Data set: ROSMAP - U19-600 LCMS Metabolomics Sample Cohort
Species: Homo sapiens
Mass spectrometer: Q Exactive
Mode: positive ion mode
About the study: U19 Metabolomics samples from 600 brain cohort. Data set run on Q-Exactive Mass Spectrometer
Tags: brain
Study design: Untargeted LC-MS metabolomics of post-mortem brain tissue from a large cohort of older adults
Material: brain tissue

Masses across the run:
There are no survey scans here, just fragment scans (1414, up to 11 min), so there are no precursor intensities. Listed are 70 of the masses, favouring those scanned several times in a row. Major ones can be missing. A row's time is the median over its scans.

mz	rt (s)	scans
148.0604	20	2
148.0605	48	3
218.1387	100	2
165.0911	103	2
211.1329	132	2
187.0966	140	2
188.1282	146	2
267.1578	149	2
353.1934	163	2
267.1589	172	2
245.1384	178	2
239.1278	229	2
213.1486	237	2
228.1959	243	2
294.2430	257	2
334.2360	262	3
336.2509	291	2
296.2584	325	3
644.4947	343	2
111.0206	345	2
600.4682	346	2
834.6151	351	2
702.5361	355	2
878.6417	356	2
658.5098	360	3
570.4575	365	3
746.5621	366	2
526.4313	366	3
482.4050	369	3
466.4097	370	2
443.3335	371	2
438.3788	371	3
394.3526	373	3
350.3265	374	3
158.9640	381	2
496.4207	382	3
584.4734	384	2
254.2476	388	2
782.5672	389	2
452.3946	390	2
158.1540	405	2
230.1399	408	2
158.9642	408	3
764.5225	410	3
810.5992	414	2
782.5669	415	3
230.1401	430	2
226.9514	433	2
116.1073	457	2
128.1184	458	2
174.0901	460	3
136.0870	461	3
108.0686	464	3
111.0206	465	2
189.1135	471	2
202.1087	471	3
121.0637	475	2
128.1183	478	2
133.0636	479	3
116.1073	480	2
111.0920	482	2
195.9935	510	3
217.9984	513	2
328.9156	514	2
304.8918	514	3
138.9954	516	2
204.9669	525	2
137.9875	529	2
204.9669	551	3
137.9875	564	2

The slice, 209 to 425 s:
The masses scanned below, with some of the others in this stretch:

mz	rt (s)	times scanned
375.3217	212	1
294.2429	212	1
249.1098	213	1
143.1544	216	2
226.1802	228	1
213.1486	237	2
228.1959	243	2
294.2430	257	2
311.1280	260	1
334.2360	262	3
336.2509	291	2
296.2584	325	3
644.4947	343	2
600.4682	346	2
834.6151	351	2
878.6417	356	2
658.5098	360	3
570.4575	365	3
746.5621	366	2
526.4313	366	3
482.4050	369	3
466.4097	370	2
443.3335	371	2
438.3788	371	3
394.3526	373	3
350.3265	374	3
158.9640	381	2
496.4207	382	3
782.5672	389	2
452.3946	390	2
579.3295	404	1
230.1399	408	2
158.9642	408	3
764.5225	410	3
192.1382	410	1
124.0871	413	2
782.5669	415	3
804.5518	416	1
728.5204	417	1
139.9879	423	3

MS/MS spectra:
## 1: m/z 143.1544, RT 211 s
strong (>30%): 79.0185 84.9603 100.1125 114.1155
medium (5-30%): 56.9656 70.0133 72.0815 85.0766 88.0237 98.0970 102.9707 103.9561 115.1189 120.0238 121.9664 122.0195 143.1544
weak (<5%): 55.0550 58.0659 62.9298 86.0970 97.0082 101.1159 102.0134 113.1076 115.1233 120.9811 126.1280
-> Likely formula C8H18N2 ([M+H]+, ion C8H19N2+).
Assigned peaks: 143.1544 = precursor | 100.1125 = C6H14N+ (C2H5N lost) | 98.0970 = C6H12N+ (C2H7N lost) | 86.0970 = C5H12N+ (C3H7N lost) | 85.0766 = C4H9N2+ (C4H10 lost) | 72.0815 = C4H10N+ (C4H9N lost)

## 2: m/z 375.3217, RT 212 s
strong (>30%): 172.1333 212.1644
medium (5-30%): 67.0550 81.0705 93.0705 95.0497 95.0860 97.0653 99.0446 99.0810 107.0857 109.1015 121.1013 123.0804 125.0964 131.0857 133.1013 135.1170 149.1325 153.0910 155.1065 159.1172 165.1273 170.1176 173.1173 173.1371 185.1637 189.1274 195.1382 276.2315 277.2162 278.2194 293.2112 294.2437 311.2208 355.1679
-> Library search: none. Tentative formulas, best first: C20H43N2O4+ 0.49. Low-mass fragments fit 173.1173 C9H17O3+, 172.1333 C9H18NO2+, 170.1176 C9H16NO2+, 159.1172 C12H15+, 149.1325 C11H17+, 135.1170 C10H15+, 133.1013 C10H13+, 131.0857 C10H11+, 125.0964 C8H13O+, 123.0804 C8H11O+, 121.1013 C9H13+, 109.1015 C8H13+, 107.0857 C8H11+, 99.0810 C6H11O+, 99.0446 C5H7O2+, 97.0653 C6H9O+, 95.0860 C7H11+, 95.0497 C6H7O+, 93.0705 C7H9+, 81.0705 C6H9+.

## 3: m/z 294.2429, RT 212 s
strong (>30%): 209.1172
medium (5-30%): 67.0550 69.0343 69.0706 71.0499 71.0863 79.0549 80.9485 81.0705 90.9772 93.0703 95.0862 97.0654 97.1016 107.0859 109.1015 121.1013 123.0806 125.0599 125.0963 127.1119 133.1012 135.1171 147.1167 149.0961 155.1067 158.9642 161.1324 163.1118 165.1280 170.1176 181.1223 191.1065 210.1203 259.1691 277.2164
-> Ion formula C18H32NO2+; adduct and structure open.
Assigned peaks: 277.2164 = C18H29O2+ (NH3 lost) | 181.1223 = C11H17O2+ (C7H15N lost) | 170.1176 = C9H16NO2+ (C9H16 lost) | 165.1280 = C11H17O+ (C7H15NO lost) | 163.1118 = C11H15O+ (C7H17NO lost) | 161.1324 = C12H17+ (C6H15NO2 lost) | 155.1067 = C9H15O2+ (C9H17N lost) | 149.0961 = C10H13O+ (C8H19NO lost) | 147.1167 = C11H15+ (C7H17NO2 lost) | 135.1171 = C10H15+ (C8H17NO2 lost) | 133.1012 = C10H13+ (C8H19NO2 lost) | 127.1119 = C8H15O+ (C10H17NO lost) | 125.0963 = C8H13O+ (C10H19NO lost) | 125.0599 = C7H9O2+ (C11H23N lost) | 123.0806 = C8H11O+ (C10H21NO lost) | 121.1013 = C9H13+ (C9H19NO2 lost) | 109.1015 = C8H13+ (C10H19NO2 lost) | 107.0859 = C8H11+ (C10H21NO2 lost) | 97.1016 = C7H13+ (C11H19NO2 lost) | 97.0654 = C6H9O+ (C12H23NO lost) | 95.0862 = C7H11+ (C11H21NO2 lost) | 93.0703 = C7H9+ | 81.0705 = C6H9+ | 79.0549 = C6H7+ | 71.0863 = C5H11+ | 71.0499 = C4H7O+ | 69.0706 = C5H9+ | 69.0343 = C4H5O+ | 67.0550 = C5H7+

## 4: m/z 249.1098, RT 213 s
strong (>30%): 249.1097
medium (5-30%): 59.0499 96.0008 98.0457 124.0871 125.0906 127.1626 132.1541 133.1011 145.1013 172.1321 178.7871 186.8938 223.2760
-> Best ion formula, uncertain: C12H18NaO4+. A better scan would help confirm this.

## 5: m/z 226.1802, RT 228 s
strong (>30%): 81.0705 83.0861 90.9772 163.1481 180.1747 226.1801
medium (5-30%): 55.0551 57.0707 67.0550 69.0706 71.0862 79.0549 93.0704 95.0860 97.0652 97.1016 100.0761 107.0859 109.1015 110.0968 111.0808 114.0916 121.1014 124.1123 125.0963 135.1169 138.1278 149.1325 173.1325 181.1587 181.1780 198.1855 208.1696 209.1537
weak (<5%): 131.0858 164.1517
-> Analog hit: FA 13:1;O2 | [M+H-H2O]+ | delta -0.9840 | +HN -O. That gives C13H24NO2+. Likely change: O replaced by NH (such as acid to amide). The scaffold is a hypothesis.
Assigned peaks: 226.1801 = precursor | 181.1587 = C12H21O+ (CH3NO lost) | 180.1747 = C12H22N+ (CH2O2 lost) | 163.1481 = C12H19+ (CH5NO2 lost) | 138.1278 = C9H16N+ (C4H8O2 lost) | 135.1169 = C10H15+ (C3H9NO2 lost) | 125.0963 = C8H13O+ (C5H11NO lost) | 124.1123 = C8H14N+ (C5H10O2 lost) | 121.1014 = C9H13+ (C4H11NO2 lost) | 114.0916 = C6H12NO+ (C7H12O lost) | 111.0808 = C7H11O+ (C6H13NO lost) | 110.0968 = C7H12N+ (C6H12O2 lost) | 109.1015 = C8H13+ (C5H11NO2 lost) | 107.0859 = C8H11+ (C5H13NO2 lost) | 100.0761 = C5H10NO+ (C8H14O lost) | 97.1016 = C7H13+ (C6H11NO2 lost) | 97.0652 = C6H9O+ (C7H15NO lost) | 95.0860 = C7H11+ (C6H13NO2 lost) | 93.0704 = C7H9+ (C6H15NO2 lost) | 83.0861 = C6H11+ (C7H13NO2 lost) | 81.0705 = C6H9+ (C7H15NO2 lost) | 79.0549 = C6H7+ (C7H17NO2 lost) | 71.0862 = C5H11+ (C8H13NO2 lost) | 69.0706 = C5H9+ (C8H15NO2 lost) | 67.0550 = C5H7+ (C8H17NO2 lost) | 57.0707 = C4H9+ (C9H15NO2 lost) | 55.0551 = C4H7+ (C9H17NO2 lost)

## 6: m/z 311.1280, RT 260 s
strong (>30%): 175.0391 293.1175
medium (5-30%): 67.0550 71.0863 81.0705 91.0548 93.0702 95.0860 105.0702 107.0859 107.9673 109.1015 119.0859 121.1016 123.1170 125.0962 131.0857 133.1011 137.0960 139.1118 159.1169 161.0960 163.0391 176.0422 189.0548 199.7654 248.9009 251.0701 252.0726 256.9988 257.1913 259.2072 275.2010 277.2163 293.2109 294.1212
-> Best ion formula, uncertain: C19H19O4+. Class: Coumarins and derivatives.
Assigned peaks: 293.1175 = C19H17O3+ (H2O lost) | 251.0701 = C16H11O3+ (C3H8O lost) | 189.0548 = C11H9O3+ (C8H10O lost) | 175.0391 = C10H7O3+ (C9H12O lost) | 163.0391 = C9H7O3+ (C10H12O lost) | 161.0960 = C11H13O+ (C8H6O3 lost) | 159.1169 = C12H15+ (C7H4O4 lost) | 137.0960 = C9H13O+ (C10H6O3 lost) | 133.1011 = C10H13+ (C9H6O4 lost) | 131.0857 = C10H11+ (C9H8O4 lost) | 125.0962 = C8H13O+ (C11H6O3 lost) | 121.1016 = C9H13+ (C10H6O4 lost) | 119.0859 = C9H11+ (C10H8O4 lost) | 109.1015 = C8H13+ | 107.0859 = C8H11+ | 105.0702 = C8H9+ | 95.0860 = C7H11+ | 93.0702 = C7H9+ | 91.0548 = C7H7+ | 81.0705 = C6H9+ | 71.0863 = C5H11+ | 67.0550 = C5H7+

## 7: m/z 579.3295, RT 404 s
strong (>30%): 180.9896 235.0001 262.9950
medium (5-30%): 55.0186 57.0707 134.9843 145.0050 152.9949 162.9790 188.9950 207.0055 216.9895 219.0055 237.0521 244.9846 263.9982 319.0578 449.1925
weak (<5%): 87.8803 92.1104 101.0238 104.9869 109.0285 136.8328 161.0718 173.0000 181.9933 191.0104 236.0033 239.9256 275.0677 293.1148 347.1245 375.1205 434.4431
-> Likely formula C28H51O10P ([M+H]+, ion C28H52O10P+).
Ranked candidates for C28H51O10P [M+H]+: CCCCOC(=O)CC(C(=O)OCCCC)P(=O)(OCCCC)C(CC(=O)OCCCC)C(=O)OCCCC (in silico), p=0.18 | none of these, p=0.82
Assigned peaks: 262.9950 = C8H8O8P+ | 244.9846 = C8H6O7P+ | 237.0521 = C8H14O6P+ | 235.0001 = C7H8O7P+ | 219.0055 = C7H8O6P+ | 216.9895 = C7H6O6P+ | 207.0055 = C6H8O6P+ | 188.9950 = C6H6O5P+ | 180.9896 = C4H6O6P+ | 162.9790 = C4H4O5P+ | 152.9949 = C3H6O5P+ | 145.0050 = C5H6O3P+ | 134.9843 = C3H4O4P+ | 101.0238 = C4H5O3+ | 57.0707 = C4H9+ | 55.0186 = C3H3O+

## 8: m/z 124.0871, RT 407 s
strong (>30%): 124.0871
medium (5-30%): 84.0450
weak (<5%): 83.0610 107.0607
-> Ion formula C6H10N3+; adduct and structure open.

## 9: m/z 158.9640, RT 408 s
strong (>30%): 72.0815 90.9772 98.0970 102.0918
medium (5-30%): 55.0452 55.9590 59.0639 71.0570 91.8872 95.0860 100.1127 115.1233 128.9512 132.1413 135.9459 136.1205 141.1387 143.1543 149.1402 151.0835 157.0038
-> Reads as salt cluster ion. A better scan would help confirm this.

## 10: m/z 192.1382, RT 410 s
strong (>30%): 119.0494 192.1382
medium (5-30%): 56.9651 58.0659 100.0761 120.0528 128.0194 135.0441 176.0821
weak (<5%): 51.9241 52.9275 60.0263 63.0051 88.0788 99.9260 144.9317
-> Ion formula C12H18NO+; adduct and structure open. Class: Benzene and substituted derivatives. A better scan would help confirm this.
Assigned peaks: 192.1382 = precursor | 119.0494 = C8H7O+ (C4H11N lost) | 100.0761 = C5H10NO+ (C7H8 lost) | 58.0659 = C3H8N+ (C9H10O lost)

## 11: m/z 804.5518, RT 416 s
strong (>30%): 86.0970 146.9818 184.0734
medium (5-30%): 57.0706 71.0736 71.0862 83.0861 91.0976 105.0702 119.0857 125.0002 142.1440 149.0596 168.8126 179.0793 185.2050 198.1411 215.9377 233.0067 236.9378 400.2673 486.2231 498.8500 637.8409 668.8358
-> Likely formula C44H80NO8P ([M+Na]+, ion C44H80NNaO8P+). Class: Glycerophospholipids.
Assigned peaks: 486.2231 = C21H38NNaO8P+ | 149.0596 = C9H9O2+ | 146.9818 = C2H5NaO4P+ | 119.0857 = C9H11+ | 105.0702 = C8H9+ | 86.0970 = C5H12N+ | 83.0861 = C6H11+ | 71.0862 = C5H11+ | 57.0706 = C4H9+

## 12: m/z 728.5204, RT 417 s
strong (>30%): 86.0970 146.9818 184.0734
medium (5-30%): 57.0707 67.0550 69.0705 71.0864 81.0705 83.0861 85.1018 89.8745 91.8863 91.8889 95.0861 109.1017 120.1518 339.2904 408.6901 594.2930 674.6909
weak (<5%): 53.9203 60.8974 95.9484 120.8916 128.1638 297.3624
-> Best ion formula, uncertain: C38H76NNaO8P+.
Assigned peaks: 339.2904 = C21H39O3+ | 146.9818 = C2H5NaO4P+ | 109.1017 = C8H13+ | 95.0861 = C7H11+ | 86.0970 = C5H12N+ | 85.1018 = C6H13+ | 83.0861 = C6H11+ | 81.0705 = C6H9+ | 71.0864 = C5H11+ | 69.0705 = C5H9+ | 67.0550 = C5H7+ | 57.0707 = C4H9+

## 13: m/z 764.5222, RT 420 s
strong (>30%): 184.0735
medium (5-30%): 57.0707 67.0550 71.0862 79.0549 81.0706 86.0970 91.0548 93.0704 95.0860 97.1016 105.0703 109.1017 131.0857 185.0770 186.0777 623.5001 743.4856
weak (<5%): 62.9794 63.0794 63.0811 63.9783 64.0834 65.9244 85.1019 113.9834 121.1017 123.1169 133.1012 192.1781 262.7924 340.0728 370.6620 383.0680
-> Ion formula C43H75NO8P+; adduct and structure open. Class: Glycerophospholipids. A better scan would help confirm this.
Assigned peaks: 184.0735 = C5H15NO4P+ | 133.1012 = C10H13+ | 131.0857 = C10H11+ | 123.1169 = C9H15+ | 121.1017 = C9H13+ | 113.9834 = C3NO4+ | 109.1017 = C8H13+ | 105.0703 = C8H9+ | 97.1016 = C7H13+ | 95.0860 = C7H11+ | 93.0704 = C7H9+ | 91.0548 = C7H7+ | 86.0970 = C5H12N+ | 81.0706 = C6H9+ | 79.0549 = C6H7+ | 71.0862 = C5H11+ | 67.0550 = C5H7+ | 57.0707 = C4H9+

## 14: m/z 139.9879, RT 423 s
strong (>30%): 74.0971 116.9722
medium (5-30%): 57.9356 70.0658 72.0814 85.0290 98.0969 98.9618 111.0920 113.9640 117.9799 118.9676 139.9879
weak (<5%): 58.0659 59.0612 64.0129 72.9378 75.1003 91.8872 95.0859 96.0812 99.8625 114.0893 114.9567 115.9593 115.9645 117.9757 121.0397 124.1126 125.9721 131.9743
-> Reads as inorganic or metal-containing ion.

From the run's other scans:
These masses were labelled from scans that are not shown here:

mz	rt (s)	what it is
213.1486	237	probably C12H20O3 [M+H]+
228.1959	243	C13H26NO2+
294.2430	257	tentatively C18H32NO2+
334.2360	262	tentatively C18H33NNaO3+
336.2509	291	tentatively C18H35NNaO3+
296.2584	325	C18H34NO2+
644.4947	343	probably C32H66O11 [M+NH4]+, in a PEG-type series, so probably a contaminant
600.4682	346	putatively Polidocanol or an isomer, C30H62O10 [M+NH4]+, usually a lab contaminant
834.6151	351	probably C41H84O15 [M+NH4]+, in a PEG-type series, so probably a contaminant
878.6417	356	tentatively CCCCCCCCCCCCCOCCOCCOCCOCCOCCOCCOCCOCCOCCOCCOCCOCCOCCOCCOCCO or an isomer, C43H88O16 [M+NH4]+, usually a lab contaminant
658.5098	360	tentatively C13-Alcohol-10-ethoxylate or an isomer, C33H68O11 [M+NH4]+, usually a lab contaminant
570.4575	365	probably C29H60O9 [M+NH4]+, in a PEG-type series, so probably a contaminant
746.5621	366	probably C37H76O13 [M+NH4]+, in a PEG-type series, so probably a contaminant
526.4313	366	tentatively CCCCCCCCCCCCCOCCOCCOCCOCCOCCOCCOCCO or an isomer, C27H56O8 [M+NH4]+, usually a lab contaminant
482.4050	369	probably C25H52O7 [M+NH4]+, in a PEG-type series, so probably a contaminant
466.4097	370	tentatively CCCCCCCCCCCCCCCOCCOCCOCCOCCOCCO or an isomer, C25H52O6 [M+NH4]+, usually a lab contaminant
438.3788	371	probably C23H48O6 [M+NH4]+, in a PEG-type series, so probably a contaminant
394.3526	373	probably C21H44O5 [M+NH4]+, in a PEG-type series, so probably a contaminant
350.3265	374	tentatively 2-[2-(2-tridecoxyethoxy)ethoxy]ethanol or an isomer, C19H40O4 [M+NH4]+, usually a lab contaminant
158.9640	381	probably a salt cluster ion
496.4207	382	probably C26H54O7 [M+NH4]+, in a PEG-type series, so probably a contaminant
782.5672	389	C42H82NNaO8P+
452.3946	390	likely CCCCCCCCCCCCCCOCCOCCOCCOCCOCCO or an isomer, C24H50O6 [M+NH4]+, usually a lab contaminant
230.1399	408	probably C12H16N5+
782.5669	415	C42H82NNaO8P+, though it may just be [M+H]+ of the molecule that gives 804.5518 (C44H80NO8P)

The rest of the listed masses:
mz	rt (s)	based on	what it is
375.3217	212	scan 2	unknown
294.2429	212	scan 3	C18H32NO2+
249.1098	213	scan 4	tentatively C12H18NaO4+
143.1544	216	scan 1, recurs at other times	probably C8H18N2 [M+H]+ (perhaps background, or a peak's tail)
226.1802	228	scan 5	C13H24NO2+
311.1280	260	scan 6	tentatively C19H19O4+
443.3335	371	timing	probably [M+Na]+ of the molecule that gives 438.3788 (C23H48O6), in a PEG-type series, so probably a contaminant
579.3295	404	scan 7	probably C28H51O10P [M+H]+
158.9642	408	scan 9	probably a salt cluster ion
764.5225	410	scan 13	probably C43H75NO8P+
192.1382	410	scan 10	probably C12H18NO+
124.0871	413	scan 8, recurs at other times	probably C6H10N3+ (perhaps background, or a peak's tail)
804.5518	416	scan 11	probably C44H80NO8P [M+Na]+
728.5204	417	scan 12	tentatively C38H76NNaO8P+
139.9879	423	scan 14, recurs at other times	probably an inorganic or metal-containing ion (perhaps background, or a peak's tail)

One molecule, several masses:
- At 371 s, 2 masses probably come from one molecule, C23H48O6, in a PEG-type series, so probably a contaminant: 438.3788 [M+NH4]+ and 443.3335 [M+Na]+.